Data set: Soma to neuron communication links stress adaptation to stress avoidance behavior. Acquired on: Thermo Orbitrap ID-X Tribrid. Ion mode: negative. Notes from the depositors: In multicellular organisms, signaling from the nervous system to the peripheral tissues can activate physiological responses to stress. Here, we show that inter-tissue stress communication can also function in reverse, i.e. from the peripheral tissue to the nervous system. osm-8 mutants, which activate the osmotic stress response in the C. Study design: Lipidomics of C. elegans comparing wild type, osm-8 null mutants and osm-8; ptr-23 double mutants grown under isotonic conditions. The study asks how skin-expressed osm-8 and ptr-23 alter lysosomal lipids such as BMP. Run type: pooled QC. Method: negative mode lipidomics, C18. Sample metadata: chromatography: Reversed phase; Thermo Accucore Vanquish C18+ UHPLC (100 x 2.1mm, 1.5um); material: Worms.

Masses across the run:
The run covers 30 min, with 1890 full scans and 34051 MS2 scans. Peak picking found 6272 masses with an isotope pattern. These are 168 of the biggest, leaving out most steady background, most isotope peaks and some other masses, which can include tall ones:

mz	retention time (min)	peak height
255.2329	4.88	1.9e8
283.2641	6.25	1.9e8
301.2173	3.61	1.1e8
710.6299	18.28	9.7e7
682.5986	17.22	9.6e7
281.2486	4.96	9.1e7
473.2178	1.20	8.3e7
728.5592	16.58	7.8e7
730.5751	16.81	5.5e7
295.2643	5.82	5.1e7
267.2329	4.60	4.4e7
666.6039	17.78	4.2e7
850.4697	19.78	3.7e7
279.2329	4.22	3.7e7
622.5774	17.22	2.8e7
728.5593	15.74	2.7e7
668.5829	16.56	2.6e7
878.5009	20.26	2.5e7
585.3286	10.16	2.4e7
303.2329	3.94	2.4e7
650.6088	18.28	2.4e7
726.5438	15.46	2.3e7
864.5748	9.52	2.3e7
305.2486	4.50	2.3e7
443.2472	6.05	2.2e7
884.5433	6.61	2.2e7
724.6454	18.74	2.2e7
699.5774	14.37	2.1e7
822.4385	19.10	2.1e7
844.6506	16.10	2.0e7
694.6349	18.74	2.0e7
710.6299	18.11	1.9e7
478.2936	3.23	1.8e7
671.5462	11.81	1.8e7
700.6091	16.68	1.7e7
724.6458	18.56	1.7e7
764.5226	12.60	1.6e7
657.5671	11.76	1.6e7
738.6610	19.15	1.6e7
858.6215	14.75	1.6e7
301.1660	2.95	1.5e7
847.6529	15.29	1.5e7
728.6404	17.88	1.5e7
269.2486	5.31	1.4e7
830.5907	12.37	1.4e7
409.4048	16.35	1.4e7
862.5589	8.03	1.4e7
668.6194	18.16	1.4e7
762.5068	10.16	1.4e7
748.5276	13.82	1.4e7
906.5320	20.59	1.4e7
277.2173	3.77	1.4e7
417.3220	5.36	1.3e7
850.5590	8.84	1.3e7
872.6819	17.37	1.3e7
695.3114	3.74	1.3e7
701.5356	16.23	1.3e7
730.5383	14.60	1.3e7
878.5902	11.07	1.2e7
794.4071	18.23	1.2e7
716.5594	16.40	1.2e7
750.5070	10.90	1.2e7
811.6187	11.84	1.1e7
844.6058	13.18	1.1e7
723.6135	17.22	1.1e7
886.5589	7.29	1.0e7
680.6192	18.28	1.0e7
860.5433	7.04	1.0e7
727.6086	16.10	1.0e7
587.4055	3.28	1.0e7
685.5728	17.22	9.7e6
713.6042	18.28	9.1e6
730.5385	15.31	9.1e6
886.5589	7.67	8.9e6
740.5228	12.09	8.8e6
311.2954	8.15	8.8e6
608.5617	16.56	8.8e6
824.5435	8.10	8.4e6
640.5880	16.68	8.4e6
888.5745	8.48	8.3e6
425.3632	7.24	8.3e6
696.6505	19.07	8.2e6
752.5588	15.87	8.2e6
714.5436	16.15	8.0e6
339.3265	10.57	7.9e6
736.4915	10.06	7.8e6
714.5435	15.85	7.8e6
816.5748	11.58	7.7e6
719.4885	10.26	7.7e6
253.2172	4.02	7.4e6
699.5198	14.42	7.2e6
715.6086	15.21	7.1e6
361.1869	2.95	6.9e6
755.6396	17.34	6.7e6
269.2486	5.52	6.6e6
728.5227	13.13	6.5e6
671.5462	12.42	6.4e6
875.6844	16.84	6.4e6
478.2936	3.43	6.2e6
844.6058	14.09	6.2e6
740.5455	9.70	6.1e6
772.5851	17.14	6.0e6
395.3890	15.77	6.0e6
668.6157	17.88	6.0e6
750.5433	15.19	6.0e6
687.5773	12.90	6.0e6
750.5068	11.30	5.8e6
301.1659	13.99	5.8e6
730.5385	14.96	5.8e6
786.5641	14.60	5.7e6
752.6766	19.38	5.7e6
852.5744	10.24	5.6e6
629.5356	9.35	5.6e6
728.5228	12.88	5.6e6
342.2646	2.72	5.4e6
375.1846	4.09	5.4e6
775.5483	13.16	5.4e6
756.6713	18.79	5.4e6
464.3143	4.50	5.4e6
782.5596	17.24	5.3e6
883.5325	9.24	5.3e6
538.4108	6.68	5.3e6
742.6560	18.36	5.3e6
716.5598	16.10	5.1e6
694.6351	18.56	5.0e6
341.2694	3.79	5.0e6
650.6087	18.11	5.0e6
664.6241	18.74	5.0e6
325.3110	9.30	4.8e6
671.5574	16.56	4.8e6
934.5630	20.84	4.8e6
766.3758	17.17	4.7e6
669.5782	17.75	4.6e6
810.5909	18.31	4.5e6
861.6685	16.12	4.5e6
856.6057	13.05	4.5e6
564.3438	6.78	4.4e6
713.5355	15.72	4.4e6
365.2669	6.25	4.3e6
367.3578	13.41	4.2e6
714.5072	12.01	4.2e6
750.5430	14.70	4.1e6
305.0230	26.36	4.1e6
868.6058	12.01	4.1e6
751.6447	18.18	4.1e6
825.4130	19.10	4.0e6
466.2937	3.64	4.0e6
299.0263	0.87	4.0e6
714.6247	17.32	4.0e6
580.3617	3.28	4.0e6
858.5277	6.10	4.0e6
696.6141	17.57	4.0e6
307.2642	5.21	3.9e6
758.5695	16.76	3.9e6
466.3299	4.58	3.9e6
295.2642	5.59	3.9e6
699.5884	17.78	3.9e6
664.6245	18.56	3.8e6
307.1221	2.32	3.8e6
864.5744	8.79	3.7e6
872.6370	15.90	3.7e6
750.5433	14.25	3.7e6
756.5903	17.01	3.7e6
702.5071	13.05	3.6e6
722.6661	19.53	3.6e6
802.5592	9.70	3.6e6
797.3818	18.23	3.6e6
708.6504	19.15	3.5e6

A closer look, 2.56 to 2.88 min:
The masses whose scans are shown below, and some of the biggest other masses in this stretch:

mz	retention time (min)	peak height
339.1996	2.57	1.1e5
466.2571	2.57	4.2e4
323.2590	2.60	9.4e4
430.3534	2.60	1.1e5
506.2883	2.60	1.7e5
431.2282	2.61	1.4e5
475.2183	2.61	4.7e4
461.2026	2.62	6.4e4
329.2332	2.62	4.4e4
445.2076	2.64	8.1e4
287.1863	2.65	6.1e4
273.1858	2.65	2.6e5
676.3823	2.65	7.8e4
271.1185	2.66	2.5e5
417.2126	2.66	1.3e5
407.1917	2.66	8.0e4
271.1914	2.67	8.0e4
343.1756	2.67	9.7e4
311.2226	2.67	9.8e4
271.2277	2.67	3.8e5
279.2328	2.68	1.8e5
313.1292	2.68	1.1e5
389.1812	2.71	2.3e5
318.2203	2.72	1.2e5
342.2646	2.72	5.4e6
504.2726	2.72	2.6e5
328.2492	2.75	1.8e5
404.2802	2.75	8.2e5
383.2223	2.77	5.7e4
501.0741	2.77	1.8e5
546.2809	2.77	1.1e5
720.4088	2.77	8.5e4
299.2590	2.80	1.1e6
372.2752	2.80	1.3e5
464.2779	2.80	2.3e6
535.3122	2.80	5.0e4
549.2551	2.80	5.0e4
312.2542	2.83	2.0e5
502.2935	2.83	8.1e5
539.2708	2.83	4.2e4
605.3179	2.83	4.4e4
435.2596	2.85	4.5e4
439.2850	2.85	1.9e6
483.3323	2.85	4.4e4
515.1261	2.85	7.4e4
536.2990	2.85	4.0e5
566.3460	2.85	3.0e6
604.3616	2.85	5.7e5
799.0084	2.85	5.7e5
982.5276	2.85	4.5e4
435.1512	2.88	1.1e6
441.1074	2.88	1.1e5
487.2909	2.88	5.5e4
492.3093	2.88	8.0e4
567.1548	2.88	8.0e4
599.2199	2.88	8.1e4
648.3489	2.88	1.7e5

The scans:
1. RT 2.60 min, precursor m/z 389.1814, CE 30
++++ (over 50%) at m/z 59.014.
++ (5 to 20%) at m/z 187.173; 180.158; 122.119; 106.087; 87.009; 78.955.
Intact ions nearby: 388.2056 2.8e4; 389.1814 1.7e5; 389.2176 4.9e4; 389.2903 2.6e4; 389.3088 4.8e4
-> Best ion formula, uncertain: C18H29O9-. The spectrum may be mixed.
Annotated peaks:
59.014 C2H3O2-
87.009 C3H3O3-

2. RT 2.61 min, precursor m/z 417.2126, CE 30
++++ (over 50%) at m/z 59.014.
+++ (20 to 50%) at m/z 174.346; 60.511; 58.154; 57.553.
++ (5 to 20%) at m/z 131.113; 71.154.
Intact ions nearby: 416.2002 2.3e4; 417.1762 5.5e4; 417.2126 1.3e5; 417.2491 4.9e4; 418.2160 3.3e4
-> Composition C20H33O9-; not identified further. This scan alone may not settle the call. Some main peaks are unassigned, so the spectrum may be mixed.

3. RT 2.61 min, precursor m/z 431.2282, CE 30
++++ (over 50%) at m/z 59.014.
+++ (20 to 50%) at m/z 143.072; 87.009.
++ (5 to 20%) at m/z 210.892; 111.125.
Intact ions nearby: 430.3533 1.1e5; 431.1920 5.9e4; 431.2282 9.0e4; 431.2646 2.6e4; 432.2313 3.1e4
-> Composition C21H35O9-; not identified further. This scan alone may not settle the call. The spectrum may be mixed.
Annotated peaks:
59.014 C2H3O2-
87.009 C3H3O3-

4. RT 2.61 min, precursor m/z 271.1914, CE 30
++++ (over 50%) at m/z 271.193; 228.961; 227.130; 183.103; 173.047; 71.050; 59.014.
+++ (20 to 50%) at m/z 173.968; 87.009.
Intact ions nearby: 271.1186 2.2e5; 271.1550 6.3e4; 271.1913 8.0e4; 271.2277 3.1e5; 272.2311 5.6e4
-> Best ion formula, uncertain: C15H27O4-. The spectrum may be mixed.
Annotated peaks:
59.014 C2H3O2-
71.050 C4H7O-
87.009 C3H3O3-
183.103 C10H15O3- loss of C5H12O
271.193 precursor

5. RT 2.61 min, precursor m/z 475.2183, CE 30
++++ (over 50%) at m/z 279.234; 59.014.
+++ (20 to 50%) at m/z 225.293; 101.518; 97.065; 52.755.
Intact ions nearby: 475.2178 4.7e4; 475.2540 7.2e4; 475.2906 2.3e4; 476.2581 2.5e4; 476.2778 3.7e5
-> Best ion formula, uncertain: C22H35O11-. Another ion of the same compound would help confirm this. The spectrum may be mixed.

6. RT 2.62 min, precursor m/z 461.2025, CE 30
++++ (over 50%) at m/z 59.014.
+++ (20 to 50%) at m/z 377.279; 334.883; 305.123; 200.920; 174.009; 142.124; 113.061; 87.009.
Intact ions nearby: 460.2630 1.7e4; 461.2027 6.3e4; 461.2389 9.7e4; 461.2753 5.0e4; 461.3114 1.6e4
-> Composition C21H33O11-; not identified further. This scan alone may not settle the call. The spectrum may be mixed.

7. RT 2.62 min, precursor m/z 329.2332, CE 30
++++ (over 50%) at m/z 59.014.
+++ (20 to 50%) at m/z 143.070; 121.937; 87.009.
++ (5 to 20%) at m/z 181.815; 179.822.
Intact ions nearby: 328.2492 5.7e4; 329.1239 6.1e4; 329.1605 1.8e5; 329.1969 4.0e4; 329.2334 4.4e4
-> No confident match or formula. The spectrum may be mixed.

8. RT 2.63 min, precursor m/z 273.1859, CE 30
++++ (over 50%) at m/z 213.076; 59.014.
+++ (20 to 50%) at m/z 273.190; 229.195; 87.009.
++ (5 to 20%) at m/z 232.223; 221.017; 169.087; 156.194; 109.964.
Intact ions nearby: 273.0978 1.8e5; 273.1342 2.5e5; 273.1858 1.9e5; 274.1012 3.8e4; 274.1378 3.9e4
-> No confident match or formula. The spectrum may be mixed.

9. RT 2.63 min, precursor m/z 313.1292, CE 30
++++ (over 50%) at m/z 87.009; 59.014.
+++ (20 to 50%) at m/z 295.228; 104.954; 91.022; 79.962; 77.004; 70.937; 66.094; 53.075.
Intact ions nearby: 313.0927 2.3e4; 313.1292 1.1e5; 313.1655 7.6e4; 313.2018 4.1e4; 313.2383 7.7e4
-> Best ion formula, uncertain: C15H21O7-. This scan alone may not settle the call. The spectrum may be mixed.

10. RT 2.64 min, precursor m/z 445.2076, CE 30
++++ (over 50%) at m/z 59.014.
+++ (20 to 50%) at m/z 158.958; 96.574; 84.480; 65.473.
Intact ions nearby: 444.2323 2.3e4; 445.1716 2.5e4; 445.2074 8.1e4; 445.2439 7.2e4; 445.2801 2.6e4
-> Best ion formula, uncertain: C21H33O10-. This scan alone may not settle the call. Some main peaks are unassigned, so the spectrum may be mixed. The spectrum may be mixed.

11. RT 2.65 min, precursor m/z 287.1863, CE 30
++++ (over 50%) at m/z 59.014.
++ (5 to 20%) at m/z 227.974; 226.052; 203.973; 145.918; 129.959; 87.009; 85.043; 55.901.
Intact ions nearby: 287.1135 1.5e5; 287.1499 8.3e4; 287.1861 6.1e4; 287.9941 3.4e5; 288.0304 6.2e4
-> Ion C15H27O5-, likely [M-H]- of C15H28O5; structure open. This scan alone may not settle the call. The spectrum may be mixed.
Annotated peaks:
59.014 C2H3O2-
87.009 C3H3O3-

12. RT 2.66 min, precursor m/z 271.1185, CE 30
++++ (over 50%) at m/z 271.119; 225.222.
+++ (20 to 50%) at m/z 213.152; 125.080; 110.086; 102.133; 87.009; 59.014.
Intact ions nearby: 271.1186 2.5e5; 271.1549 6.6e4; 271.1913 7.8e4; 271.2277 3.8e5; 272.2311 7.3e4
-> Composition C13H19O6-; not identified further. This scan alone may not settle the call. The spectrum may be mixed.

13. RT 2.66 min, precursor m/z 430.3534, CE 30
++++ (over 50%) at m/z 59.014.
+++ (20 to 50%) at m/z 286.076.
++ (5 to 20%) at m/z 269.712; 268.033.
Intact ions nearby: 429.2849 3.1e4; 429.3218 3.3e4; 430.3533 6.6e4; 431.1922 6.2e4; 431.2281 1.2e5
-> Best ion formula, uncertain: C24H48NO5-.
Annotated peaks:
59.014 C2H3O2-

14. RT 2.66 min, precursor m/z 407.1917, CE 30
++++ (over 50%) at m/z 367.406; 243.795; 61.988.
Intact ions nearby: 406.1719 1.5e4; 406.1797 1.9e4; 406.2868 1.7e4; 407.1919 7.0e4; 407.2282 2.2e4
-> Best ion formula, uncertain: C18H31O10-. This scan alone may not settle the call. Some main peaks are unassigned, so the spectrum may be mixed.

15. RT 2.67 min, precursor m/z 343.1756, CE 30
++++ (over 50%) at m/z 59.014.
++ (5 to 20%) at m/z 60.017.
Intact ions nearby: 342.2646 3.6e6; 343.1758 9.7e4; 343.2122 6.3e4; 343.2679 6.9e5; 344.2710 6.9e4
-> Composition C17H27O7-; not identified further. This scan alone may not settle the call. The spectrum may be mixed.
Annotated peaks:
59.014 C2H3O2-

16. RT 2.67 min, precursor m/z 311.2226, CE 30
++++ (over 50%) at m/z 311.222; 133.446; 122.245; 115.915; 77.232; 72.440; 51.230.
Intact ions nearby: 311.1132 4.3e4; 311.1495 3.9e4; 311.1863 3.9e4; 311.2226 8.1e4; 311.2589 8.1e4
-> Best ion formula, uncertain: C18H31O4-. This scan alone may not settle the call. The spectrum may be mixed.

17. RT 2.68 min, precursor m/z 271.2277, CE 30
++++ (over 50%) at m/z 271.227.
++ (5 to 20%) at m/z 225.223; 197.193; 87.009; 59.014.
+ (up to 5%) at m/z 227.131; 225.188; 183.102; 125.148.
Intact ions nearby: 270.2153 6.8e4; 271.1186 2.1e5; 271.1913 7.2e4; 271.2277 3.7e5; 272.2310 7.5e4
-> Best ion formula, uncertain: C16H31O3-. The spectrum may be mixed.
Annotated peaks:
59.014 C2H3O2-
87.009 C3H3O3-
225.223 C15H29O- loss of CH2O2
271.227 precursor

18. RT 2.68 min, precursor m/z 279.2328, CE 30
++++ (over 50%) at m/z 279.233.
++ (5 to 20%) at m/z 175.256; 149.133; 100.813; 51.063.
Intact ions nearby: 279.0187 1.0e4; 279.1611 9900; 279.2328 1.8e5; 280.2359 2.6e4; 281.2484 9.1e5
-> Best ion formula, uncertain: C18H31O2-. This scan alone may not settle the call.

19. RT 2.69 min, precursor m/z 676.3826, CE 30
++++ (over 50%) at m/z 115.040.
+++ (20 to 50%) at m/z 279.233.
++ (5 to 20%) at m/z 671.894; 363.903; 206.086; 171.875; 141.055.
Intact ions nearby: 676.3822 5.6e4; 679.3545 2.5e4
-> Ranked ion formulas (unconfirmed): C33H59NO11P-, score 0.62. Top candidate: [M-H]- of C33H60NO11P. If C33H59NO11P-: assigned ions: 279.233 C18H31O2-, 141.055 C7H9O3-, 115.040 C5H7O3-.

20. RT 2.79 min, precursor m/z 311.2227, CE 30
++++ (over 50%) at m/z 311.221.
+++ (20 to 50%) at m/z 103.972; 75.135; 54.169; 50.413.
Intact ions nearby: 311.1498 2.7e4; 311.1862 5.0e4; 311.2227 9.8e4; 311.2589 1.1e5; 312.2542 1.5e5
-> Best ion formula, uncertain: C18H31O4-. This scan alone may not settle the call. The spectrum may be mixed.

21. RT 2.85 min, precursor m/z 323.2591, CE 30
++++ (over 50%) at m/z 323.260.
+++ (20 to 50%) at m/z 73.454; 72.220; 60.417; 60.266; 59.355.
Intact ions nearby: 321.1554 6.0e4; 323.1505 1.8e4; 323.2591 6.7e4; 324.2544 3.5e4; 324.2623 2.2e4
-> Best ion formula, uncertain: C20H35O3-. This scan alone may not settle the call. Some main peaks are unassigned, so the spectrum may be mixed.

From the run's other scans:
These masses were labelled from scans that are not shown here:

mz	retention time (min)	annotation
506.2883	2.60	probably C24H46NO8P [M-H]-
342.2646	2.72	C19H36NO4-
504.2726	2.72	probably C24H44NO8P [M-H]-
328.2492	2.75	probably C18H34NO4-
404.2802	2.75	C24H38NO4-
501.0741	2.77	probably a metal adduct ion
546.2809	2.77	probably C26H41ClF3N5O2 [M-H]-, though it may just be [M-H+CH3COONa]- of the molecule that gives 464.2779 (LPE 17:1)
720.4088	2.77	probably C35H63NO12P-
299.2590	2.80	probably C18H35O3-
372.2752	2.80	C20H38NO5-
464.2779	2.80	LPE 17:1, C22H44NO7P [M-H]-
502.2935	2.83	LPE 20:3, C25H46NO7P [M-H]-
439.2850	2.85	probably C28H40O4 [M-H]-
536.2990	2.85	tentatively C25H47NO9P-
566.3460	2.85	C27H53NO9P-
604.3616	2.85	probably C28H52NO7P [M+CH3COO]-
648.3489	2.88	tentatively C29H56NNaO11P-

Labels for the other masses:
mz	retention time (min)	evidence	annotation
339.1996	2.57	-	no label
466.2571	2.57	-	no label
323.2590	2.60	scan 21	tentatively C20H35O3- (the spectrum may be mixed)
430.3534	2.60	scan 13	tentatively C24H48NO5-
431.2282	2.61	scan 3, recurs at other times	probably C21H35O9- (the spectrum may be mixed) (perhaps background, or a peak's tail)
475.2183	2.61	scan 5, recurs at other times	tentatively C22H35O11- (the spectrum may be mixed) (perhaps background, or a peak's tail)
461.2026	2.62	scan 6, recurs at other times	probably C21H33O11- (the spectrum may be mixed) (perhaps background, or a peak's tail)
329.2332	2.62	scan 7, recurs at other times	no label (perhaps background, or a peak's tail)
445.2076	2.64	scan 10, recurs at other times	tentatively C21H33O10- (the spectrum may be mixed) (perhaps background, or a peak's tail)
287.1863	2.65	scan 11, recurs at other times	probably C15H28O5 [M-H]- (the spectrum may be mixed) (perhaps background, or a peak's tail)
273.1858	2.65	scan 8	no label
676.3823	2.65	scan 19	no label
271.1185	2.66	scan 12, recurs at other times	probably C13H19O6- (the spectrum may be mixed) (perhaps background, or a peak's tail)
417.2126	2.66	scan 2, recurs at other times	probably C20H33O9- (the spectrum may be mixed) (perhaps background, or a peak's tail)
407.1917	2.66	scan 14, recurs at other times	tentatively C18H31O10- (the spectrum may be mixed) (perhaps background, or a peak's tail)
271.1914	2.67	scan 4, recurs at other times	tentatively C15H27O4- (the spectrum may be mixed) (perhaps background, or a peak's tail)
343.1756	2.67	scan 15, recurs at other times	probably C17H27O7- (the spectrum may be mixed) (perhaps background, or a peak's tail)
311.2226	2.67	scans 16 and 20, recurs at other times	tentatively C18H31O4- (the spectrum may be mixed) (perhaps background, or a peak's tail)
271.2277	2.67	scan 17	tentatively C16H31O3- (the spectrum may be mixed)
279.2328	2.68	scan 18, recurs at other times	tentatively C18H31O2- (perhaps background, or a peak's tail)
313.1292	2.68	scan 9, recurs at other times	tentatively C15H21O7- (the spectrum may be mixed) (perhaps background, or a peak's tail)
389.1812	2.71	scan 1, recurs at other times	tentatively C18H29O9- (the spectrum may be mixed) (perhaps background, or a peak's tail)
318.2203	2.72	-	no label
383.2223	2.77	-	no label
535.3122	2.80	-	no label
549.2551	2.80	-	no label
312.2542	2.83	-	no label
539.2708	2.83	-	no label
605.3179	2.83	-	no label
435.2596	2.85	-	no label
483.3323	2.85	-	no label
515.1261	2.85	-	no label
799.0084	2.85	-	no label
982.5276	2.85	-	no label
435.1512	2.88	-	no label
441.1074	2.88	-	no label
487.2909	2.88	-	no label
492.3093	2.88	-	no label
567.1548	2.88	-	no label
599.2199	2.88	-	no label